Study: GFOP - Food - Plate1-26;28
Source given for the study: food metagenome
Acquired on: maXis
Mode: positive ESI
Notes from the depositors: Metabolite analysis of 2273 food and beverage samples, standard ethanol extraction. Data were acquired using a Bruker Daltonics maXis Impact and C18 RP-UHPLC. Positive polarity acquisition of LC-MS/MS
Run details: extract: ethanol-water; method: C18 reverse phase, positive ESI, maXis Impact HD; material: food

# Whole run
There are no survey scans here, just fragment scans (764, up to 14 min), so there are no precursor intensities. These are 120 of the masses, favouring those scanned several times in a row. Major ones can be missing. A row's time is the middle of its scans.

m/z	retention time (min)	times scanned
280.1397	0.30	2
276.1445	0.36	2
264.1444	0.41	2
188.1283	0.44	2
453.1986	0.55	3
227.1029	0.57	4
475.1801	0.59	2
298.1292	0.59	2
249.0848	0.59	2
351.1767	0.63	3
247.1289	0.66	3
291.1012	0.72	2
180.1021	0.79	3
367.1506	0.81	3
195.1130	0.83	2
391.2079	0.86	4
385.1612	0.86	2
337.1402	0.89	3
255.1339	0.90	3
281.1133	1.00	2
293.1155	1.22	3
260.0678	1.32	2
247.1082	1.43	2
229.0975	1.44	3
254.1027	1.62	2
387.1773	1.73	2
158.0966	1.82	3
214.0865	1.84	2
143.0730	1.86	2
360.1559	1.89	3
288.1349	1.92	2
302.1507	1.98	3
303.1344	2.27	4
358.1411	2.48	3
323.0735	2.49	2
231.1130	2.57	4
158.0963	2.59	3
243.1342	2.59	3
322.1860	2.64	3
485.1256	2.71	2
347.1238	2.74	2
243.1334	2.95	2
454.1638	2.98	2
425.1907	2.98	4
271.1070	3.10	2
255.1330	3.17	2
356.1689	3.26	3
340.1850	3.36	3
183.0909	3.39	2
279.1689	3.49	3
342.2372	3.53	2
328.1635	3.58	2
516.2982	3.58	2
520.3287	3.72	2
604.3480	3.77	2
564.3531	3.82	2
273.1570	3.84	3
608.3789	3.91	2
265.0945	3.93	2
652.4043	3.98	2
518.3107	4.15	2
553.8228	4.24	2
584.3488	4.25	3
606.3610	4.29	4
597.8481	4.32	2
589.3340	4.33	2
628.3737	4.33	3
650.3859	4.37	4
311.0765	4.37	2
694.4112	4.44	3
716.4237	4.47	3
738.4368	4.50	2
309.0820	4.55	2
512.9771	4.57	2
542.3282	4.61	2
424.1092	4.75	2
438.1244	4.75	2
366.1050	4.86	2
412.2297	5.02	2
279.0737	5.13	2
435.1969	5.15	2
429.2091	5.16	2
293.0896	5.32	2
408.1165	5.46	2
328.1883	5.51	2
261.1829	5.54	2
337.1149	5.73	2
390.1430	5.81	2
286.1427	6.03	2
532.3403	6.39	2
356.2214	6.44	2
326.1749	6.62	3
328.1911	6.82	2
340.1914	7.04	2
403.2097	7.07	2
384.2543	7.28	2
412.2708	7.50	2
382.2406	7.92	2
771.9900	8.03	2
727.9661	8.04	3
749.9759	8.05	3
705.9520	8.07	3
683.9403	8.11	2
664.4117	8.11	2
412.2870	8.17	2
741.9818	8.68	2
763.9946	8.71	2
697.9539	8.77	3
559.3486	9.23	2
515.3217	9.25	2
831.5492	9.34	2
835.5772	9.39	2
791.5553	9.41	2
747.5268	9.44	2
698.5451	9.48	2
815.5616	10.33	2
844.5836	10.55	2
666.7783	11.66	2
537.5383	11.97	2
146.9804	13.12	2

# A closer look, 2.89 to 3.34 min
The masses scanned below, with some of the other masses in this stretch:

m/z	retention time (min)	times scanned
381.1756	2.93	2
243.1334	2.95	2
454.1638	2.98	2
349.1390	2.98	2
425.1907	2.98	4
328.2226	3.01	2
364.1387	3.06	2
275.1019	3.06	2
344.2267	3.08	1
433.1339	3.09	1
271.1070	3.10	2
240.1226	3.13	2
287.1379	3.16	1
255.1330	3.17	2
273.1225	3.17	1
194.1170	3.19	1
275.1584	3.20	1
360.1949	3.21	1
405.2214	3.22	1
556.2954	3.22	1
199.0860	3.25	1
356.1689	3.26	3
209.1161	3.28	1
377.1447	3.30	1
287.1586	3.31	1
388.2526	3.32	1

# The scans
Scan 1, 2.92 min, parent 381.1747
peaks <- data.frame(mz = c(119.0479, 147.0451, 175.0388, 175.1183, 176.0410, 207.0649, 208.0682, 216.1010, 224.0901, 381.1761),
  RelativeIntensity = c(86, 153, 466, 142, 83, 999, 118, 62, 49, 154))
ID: C17H25N4O6+; most likely C17H24N4O6 as [M+H]+. No structure assigned. (p = 0.99).
Peaks: m/z 147.0451 C9H7O2+ | m/z 175.0388 C10H7O3+ | m/z 175.1183 C6H15N4O2+ | m/z 216.1010 C13H14NO2+ | m/z 381.1761 C17H25N4O6+ (precursor)
Chance of each structure for C17H24N4O6 [M+H]+: 13% COc1cc(C=CC(=O)NC(CCCNC(=N)N)C(=O)O)cc(OC)c1O (in silico) | 87% something else

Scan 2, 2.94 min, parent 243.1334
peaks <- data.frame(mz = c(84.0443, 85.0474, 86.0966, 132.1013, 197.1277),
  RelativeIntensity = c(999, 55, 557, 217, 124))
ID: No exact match. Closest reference: Pro-ile, CCC(C)C(NC(=O)C1CCCN1)C(=O)O ([M+H]+ 229.1547), shifted by +13.9793 (+O -H2). Ion C11H19N2O4+, neutral C11H18N2O4. Suggests CH2 oxidized to a carbonyl. The formula is firmer than the structure.
Peaks: m/z 84.0443 C4H6NO+ | m/z 86.0966 C5H12N+ | m/z 132.1013 C6H14NO2+ | m/z 197.1277 C10H17N2O2+

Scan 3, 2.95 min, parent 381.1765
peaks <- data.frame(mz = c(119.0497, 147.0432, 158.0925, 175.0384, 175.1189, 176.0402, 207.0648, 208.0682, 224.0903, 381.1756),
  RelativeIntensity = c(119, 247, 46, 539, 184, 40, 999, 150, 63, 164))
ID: C17H25N4O6+; most likely C17H24N4O6 as [M+H]+. No structure assigned. (p = 0.98).
Peaks: m/z 119.0497 C8H7O+ | m/z 147.0432 C9H7O2+ | m/z 158.0925 C6H12N3O2+ | m/z 175.0384 C10H7O3+ | m/z 175.1189 C6H15N4O2+ | m/z 381.1756 C17H25N4O6+ (precursor)
Chance of each structure for C17H24N4O6 [M+H]+: 13% COc1cc(C=CC(=O)NC(CCCNC(=N)N)C(=O)O)cc(OC)c1O (in silico) | 87% something else

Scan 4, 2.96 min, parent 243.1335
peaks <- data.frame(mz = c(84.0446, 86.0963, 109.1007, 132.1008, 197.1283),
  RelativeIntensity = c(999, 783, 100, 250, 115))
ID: Level 3: related to the [M+H]+ ion of Pyroglutamylvaline, CC(C)C(NC(=O)C1CCC(=O)N1)C(=O)O, with +CH2 (+14.0157 Da). Formula C11H18N2O4, [M+H]+. Likely change: one more CH2 (methylated form or homolog). The formula is firmer than the structure.
Peaks: m/z 84.0446 C4H6NO+ | m/z 86.0963 C5H12N+ | m/z 132.1008 C6H14NO2+ | m/z 197.1283 C10H17N2O2+

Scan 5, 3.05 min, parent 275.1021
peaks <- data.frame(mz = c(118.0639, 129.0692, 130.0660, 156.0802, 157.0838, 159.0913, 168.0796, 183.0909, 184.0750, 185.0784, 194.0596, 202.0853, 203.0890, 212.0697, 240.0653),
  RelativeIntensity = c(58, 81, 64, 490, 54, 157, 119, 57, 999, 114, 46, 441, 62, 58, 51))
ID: Best formula C14H14N2O4 as [M+H]+; not identified further.
Peaks: m/z 118.0639 C8H8N+ | m/z 129.0692 C10H9+ | m/z 130.0660 C9H8N+ | m/z 156.0802 C11H10N+ | m/z 159.0913 C10H11N2+ | m/z 168.0796 C12H10N+ | m/z 183.0909 C12H11N2+ | m/z 184.0750 C12H10NO+ | m/z 194.0596 C13H8NO+ | m/z 202.0853 C12H12NO2+ | m/z 212.0697 C13H10NO2+ | m/z 240.0653 C14H10NO3+

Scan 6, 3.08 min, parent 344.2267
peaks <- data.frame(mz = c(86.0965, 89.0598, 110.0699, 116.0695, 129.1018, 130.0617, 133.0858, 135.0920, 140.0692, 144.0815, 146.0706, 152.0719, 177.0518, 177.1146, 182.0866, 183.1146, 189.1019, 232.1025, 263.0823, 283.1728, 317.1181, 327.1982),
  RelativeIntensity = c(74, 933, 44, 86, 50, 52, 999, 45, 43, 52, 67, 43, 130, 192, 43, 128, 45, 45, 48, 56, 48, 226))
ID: Best structure, with high confidence: heptaethylene glycol, OCCOCCOCCOCCOCCOCCOCCO (C14H30O8, [M+NH4]+). (p = 0.91).
Peaks: m/z 89.0598 C4H9O2+ from *CCOCCO | m/z 133.0858 C6H13O3+ from *CCOCCOCCO | m/z 152.0719 C8H10NO2+ | m/z 283.1728 C12H27O7+ from *OCCOCCOCCOCCOCCOCCO | m/z 327.1982 C14H31O8+
Chance of each structure for C14H30O8 [M+NH4]+: 91% heptaethylene glycol, OCCOCCOCCOCCOCCOCCOCCO | 9% something else

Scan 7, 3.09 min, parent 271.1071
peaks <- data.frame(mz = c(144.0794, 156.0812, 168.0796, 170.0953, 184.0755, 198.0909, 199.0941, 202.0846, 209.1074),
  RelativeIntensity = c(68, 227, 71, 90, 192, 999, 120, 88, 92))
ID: The ion is C15H15N2O3+. (p = 0.91).
Peaks: m/z 144.0794 C10H10N+ | m/z 156.0812 C11H10N+ | m/z 168.0796 C12H10N+ | m/z 170.0953 C12H12N+ | m/z 184.0755 C12H10NO+ | m/z 198.0909 C13H12NO+ | m/z 202.0846 C12H12NO2+ | m/z 209.1074 C14H13N2+
Chance of each structure: 11% Cuscutamine, O=C(O)C1Cc2c([nH]c3ccccc23)C2CCC(=O)N12 as [M+H]+ | 3% O=C(O)CCC1NC(C(=O)O)Cc2c1[nH]c1ccccc21 as [M+H-H2O]+ | 86% something else

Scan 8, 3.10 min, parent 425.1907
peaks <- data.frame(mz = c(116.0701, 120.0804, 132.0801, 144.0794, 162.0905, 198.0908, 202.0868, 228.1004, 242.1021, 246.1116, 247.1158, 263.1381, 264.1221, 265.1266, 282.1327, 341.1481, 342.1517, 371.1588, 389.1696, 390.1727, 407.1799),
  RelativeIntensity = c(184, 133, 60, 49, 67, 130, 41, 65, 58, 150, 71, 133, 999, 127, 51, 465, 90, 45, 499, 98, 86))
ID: C20H29N2O8+; most likely C20H28N2O8 as [M+H]+. No structure assigned. (p = 0.99).
Peaks: m/z 116.0701 C5H10NO2+ | m/z 120.0804 C8H10N+ | m/z 132.0801 C9H10N+ | m/z 144.0794 C10H10N+ | m/z 162.0905 C10H12NO+ | m/z 198.0908 C13H12NO+ | m/z 202.0868 C12H12NO2+ | m/z 228.1004 C14H14NO2+ | m/z 242.1021 C11H16NO5+ | m/z 246.1116 C14H16NO3+ | m/z 263.1381 C14H19N2O3+ | m/z 264.1221 C14H18NO4+ | m/z 282.1327 C14H20NO5+ | m/z 341.1481 C19H21N2O4+ | m/z 371.1588 C20H23N2O5+ | m/z 389.1696 C20H25N2O6+ | m/z 407.1799 C20H27N2O7+
Chance of each structure for C20H28N2O8 [M+H]+: 19% O=C(CNC(Cc1ccccc1)C(=O)N1CCCC1C(=O)O)C(O)C(O)C(O)CO (in silico) | 4% O=C(O)C1CCCN1C(=O)C(Cc1ccccc1)NCC1(O)OC(CO)C(O)C1O (in silico) | 77% something else

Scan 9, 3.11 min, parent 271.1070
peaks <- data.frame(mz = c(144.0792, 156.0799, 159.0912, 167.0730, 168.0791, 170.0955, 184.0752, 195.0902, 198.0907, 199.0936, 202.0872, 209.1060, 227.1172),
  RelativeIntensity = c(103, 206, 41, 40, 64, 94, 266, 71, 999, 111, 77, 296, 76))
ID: The ion is C15H15N2O3+. (p = 0.91).
Peaks: m/z 144.0792 C10H10N+ | m/z 156.0799 C11H10N+ | m/z 159.0912 C10H11N2+ | m/z 168.0791 C12H10N+ | m/z 170.0955 C12H12N+ | m/z 184.0752 C12H10NO+ | m/z 195.0902 C13H11N2+ | m/z 198.0907 C13H12NO+ | m/z 202.0872 C12H12NO2+ | m/z 209.1060 C14H13N2+ | m/z 227.1172 C14H15N2O+
Chance of each structure: 10% Cuscutamine, O=C(O)C1Cc2c([nH]c3ccccc23)C2CCC(=O)N12 as [M+H]+ | 3% O=C(O)CCC1NC(C(=O)O)Cc2c1[nH]c1ccccc21 as [M+H-H2O]+ | 87% something else

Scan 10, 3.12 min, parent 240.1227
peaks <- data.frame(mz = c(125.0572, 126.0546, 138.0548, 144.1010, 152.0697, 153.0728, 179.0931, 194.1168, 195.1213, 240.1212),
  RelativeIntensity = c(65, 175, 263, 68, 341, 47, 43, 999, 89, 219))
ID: C12H18NO4+; most likely C12H17NO4 as [M+H]+. No structure assigned. (p = 0.95).
Peaks: m/z 126.0546 C6H8NO2+ | m/z 138.0548 C7H8NO2+ | m/z 144.1010 C7H14NO2+ | m/z 152.0697 C8H10NO2+ | m/z 194.1168 C11H16NO2+ | m/z 240.1212 C12H18NO4+ (precursor)
Chance of each structure for C12H17NO4 [M+H]+: 14% Cc1c(O)c(=O)ccn1C(CC(C)C)C(=O)O | 10% Cc1cc(O)cc(=O)n1C(CC(C)C)C(=O)O | 4% CCC(C)C(C(=O)O)n1ccc(=O)c(O)c1C | 72% something else

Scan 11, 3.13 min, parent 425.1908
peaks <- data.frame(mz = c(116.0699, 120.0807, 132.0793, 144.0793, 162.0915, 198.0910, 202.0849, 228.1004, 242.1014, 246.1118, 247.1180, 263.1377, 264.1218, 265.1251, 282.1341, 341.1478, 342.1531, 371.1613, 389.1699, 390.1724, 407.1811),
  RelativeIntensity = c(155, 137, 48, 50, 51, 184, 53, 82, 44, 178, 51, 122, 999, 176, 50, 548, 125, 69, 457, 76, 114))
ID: C20H29N2O8+; most likely C20H28N2O8 as [M+H]+. No structure assigned. (p = 0.99).
Peaks: m/z 116.0699 C5H10NO2+ | m/z 120.0807 C8H10N+ | m/z 132.0793 C9H10N+ | m/z 144.0793 C10H10N+ | m/z 162.0915 C10H12NO+ | m/z 198.0910 C13H12NO+ | m/z 202.0849 C12H12NO2+ | m/z 228.1004 C14H14NO2+ | m/z 242.1014 C11H16NO5+ | m/z 246.1118 C14H16NO3+ | m/z 263.1377 C14H19N2O3+ | m/z 264.1218 C14H18NO4+ | m/z 282.1341 C14H20NO5+ | m/z 341.1478 C19H21N2O4+ | m/z 371.1613 C20H23N2O5+ | m/z 389.1699 C20H25N2O6+ | m/z 407.1811 C20H27N2O7+
Chance of each structure for C20H28N2O8 [M+H]+: 19% O=C(CNC(Cc1ccccc1)C(=O)N1CCCC1C(=O)O)C(O)C(O)C(O)CO (in silico) | 4% O=C(O)C1CCCN1C(=O)C(Cc1ccccc1)NCC1(O)OC(CO)C(O)C1O (in silico) | 77% something else

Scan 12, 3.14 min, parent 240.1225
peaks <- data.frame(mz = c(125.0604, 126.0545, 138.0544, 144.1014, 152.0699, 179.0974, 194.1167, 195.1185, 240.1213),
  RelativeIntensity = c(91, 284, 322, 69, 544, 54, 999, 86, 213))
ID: C12H18NO4+; most likely C12H17NO4 as [M+H]+. No structure assigned. (p = 0.95).
Peaks: m/z 125.0604 C7H9O2+ | m/z 126.0545 C6H8NO2+ | m/z 138.0544 C7H8NO2+ | m/z 144.1014 C7H14NO2+ | m/z 152.0699 C8H10NO2+ | m/z 194.1167 C11H16NO2+ | m/z 240.1213 C12H18NO4+ (precursor)
Chance of each structure for C12H17NO4 [M+H]+: 14% Cc1c(O)c(=O)ccn1C(CC(C)C)C(=O)O | 10% Cc1cc(O)cc(=O)n1C(CC(C)C)C(=O)O | 4% CCC(C)C(C(=O)O)n1ccc(=O)c(O)c1C | 72% something else

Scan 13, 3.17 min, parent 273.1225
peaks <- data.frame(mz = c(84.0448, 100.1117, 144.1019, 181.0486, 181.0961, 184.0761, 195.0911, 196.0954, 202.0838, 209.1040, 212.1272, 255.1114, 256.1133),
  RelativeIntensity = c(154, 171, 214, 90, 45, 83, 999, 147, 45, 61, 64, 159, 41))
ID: Ion formula probably C15H17N2O3+. (p = 0.59).
Peaks: m/z 84.0448 C4H6NO+ | m/z 181.0961 C9H13N2O2+ | m/z 184.0761 C12H10NO+ | m/z 195.0911 C13H11N2+ | m/z 255.1114 C15H15N2O2+

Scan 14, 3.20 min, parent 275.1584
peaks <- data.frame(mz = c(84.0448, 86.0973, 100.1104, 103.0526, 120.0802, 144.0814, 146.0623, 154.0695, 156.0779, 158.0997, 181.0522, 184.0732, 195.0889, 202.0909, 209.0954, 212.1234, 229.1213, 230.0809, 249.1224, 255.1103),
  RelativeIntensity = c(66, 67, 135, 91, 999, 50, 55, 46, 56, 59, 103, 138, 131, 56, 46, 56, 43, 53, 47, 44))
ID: C12H23N2O5+; most likely C12H22N2O5 as [M+H]+. No structure assigned. A better scan would help confirm this. (p = 0.83).
Peaks: m/z 84.0448 C4H6NO+ | m/z 86.0973 C5H12N+ | m/z 103.0526 C8H7+ | m/z 120.0802 C8H10N+ | m/z 144.0814 C10H10N+ | m/z 154.0695 C4H12NO5+

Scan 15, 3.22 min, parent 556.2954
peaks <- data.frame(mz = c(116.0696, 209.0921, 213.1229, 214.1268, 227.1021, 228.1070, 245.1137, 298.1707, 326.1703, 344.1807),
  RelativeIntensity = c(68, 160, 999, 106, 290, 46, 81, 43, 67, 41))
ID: C25H42N5O9+; most likely C25H41N5O9 as [M+H]+. No structure assigned. (p = 0.96).
Peaks: m/z 116.0696 C5H10NO2+ | m/z 209.0921 C10H13N2O3+ | m/z 213.1229 C10H17N2O3+ | m/z 227.1021 C10H15N2O4+ | m/z 245.1137 C10H17N2O5+ | m/z 298.1707 C9H24N5O6+ | m/z 326.1703 C15H24N3O5+
Chance of each structure for C25H41N5O9 [M+H]+: 21% CC(=O)NC(C(=O)NC(C(=O)NC(C(=O)N1CCCC1C(=O)N1CCCC1C(=O)O)C(C)C)C(C)O)C(C)O (in silico) | 79% something else

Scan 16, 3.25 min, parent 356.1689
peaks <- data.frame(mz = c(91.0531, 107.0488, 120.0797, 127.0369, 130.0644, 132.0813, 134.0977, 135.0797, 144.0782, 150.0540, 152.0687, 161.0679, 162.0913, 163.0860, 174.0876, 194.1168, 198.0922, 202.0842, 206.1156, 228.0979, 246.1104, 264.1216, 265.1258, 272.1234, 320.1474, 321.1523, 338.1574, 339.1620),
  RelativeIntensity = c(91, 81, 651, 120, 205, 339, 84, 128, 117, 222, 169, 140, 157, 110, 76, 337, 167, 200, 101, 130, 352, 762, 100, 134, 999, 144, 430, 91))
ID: C17H26NO7+; most likely C17H25NO7 as [M+H]+. No structure assigned. (p = 0.98).
Peaks: m/z 91.0531 C7H7+ | m/z 107.0488 C7H7O+ | m/z 120.0797 C8H10N+ | m/z 130.0644 C9H8N+ | m/z 132.0813 C9H10N+ | m/z 134.0977 C9H12N+ | m/z 135.0797 C9H11O+ | m/z 150.0540 C8H8NO2+ | m/z 162.0913 C10H12NO+ | m/z 194.1168 C11H16NO2+ | m/z 264.1216 C14H18NO4+ | m/z 320.1474 C17H22NO5+ | m/z 338.1574 C17H24NO6+

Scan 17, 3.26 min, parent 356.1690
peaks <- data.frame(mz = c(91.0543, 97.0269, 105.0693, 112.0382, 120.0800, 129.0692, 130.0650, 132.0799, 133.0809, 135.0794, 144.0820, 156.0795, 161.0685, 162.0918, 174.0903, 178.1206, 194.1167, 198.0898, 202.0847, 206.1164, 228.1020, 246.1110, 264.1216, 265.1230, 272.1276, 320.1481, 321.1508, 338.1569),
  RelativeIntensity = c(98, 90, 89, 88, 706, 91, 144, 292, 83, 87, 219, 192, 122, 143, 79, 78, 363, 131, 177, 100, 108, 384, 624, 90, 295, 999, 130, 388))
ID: C17H26NO7+; most likely C17H25NO7 as [M+H]+. No structure assigned. (p = 0.98).
Peaks: m/z 91.0543 C7H7+ | m/z 97.0269 C5H5O2+ | m/z 105.0693 C8H9+ | m/z 112.0382 C5H6NO2+ | m/z 120.0800 C8H10N+ | m/z 129.0692 C10H9+ | m/z 130.0650 C9H8N+ | m/z 132.0799 C9H10N+ | m/z 135.0794 C9H11O+ | m/z 144.0820 C10H10N+ | m/z 156.0795 C11H10N+ | m/z 162.0918 C10H12NO+ | m/z 174.0903 C11H12NO+ | m/z 194.1167 C11H16NO2+ | m/z 206.1164 C12H16NO2+ | m/z 228.1020 C14H14NO2+ | m/z 246.1110 C14H16NO3+ | m/z 264.1216 C14H18NO4+ | m/z 272.1276 C16H18NO3+ | m/z 320.1481 C17H22NO5+ | m/z 338.1569 C17H24NO6+

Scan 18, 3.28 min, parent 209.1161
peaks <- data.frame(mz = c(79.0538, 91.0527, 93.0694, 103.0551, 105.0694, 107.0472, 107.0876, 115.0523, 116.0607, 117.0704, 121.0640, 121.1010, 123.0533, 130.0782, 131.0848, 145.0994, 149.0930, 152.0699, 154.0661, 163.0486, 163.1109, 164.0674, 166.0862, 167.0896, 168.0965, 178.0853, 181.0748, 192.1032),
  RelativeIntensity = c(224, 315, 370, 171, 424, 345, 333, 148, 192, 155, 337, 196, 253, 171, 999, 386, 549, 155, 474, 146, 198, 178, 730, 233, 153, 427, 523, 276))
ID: The ion is C12H17O3+. A better scan would help confirm this.

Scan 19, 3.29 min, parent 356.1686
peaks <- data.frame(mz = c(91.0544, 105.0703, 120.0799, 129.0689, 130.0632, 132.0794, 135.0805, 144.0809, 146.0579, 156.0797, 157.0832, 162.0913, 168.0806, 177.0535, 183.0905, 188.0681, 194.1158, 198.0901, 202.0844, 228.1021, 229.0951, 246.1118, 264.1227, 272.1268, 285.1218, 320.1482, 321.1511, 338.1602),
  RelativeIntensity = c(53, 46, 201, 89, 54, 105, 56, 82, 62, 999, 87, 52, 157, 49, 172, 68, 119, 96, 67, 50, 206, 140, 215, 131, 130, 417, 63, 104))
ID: C17H26NO7+; most likely C17H25NO7 as [M+H]+. No structure assigned. (p = 0.96).
Peaks: m/z 91.0544 C7H7+ | m/z 105.0703 C8H9+ | m/z 120.0799 C8H10N+ | m/z 129.0689 C10H9+ | m/z 132.0794 C9H10N+ | m/z 135.0805 C9H11O+ | m/z 144.0809 C10H10N+ | m/z 156.0797 C11H10N+ | m/z 162.0913 C10H12NO+ | m/z 168.0806 C12H10N+ | m/z 177.0535 C10H9O3+ | m/z 194.1158 C11H16NO2+ | m/z 228.1021 C14H14NO2+ | m/z 246.1118 C14H16NO3+ | m/z 264.1227 C14H18NO4+ | m/z 272.1268 C16H18NO3+ | m/z 320.1482 C17H22NO5+ | m/z 338.1602 C17H24NO6+
Chance of each structure for C17H25NO7 [M+H]+: 9% CCOC(=O)C(Cc1ccccc1)NCC(=O)C(O)C(O)C(O)CO (in silico) | 3% CCOC(=O)C(Cc1ccccc1)NCC1(O)OC(CO)C(O)C1O (in silico) | 88% something else

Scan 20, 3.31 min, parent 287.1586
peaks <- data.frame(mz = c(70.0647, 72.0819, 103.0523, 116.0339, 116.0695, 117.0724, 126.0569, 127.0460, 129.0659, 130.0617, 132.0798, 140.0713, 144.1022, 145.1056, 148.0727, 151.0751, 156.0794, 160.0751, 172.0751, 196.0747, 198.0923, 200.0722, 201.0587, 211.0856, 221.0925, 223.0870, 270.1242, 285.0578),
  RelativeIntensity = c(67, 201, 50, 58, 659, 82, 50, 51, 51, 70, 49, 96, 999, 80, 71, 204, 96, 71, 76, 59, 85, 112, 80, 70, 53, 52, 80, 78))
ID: Ion formula probably C13H23N2O5+. (p = 0.52).
Peaks: m/z 70.0647 C4H8N+ | m/z 72.0819 C4H10N+ | m/z 116.0339 C4H6NO3+ | m/z 116.0695 C5H10NO2+ | m/z 129.0659 C5H9N2O2+ | m/z 132.0798 C9H10N+ | m/z 140.0713 C7H10NO2+ | m/z 144.1022 C7H14NO2+ | m/z 151.0751 C9H11O2+ | m/z 156.0794 C11H10N+ | m/z 160.0751 C10H10NO+ | m/z 172.0751 C11H10NO+ | m/z 198.0923 C13H12NO+ | m/z 221.0925 C11H13N2O3+

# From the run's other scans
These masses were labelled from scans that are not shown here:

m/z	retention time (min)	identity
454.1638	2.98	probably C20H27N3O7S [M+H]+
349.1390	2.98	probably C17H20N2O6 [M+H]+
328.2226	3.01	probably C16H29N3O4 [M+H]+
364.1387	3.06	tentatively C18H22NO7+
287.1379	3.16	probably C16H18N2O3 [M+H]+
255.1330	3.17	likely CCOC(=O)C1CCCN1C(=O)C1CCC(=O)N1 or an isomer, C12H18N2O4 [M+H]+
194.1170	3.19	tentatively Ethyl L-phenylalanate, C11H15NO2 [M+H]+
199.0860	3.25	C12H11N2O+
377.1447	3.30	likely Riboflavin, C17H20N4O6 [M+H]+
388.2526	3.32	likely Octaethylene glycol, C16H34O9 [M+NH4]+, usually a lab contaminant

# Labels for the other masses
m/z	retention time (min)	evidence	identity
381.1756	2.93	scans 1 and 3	probably C17H24N4O6 [M+H]+
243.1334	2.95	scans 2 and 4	probably C11H18N2O4 [M+H]+
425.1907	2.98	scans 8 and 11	probably C20H28N2O8 [M+H]+
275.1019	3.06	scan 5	probably C14H14N2O4 [M+H]+
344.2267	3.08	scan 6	heptaethylene glycol, C14H30O8 [M+NH4]+, usually a lab contaminant
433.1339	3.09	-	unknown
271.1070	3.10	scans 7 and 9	C15H15N2O3+
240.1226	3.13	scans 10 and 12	probably C12H17NO4 [M+H]+
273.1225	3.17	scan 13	tentatively C15H17N2O3+
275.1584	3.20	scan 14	probably C12H22N2O5 [M+H]+
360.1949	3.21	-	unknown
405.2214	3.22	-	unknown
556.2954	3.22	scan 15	probably C25H41N5O9 [M+H]+
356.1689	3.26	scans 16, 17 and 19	probably C17H25NO7 [M+H]+
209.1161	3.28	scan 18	probably C12H17O3+
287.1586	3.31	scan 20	tentatively C13H23N2O5+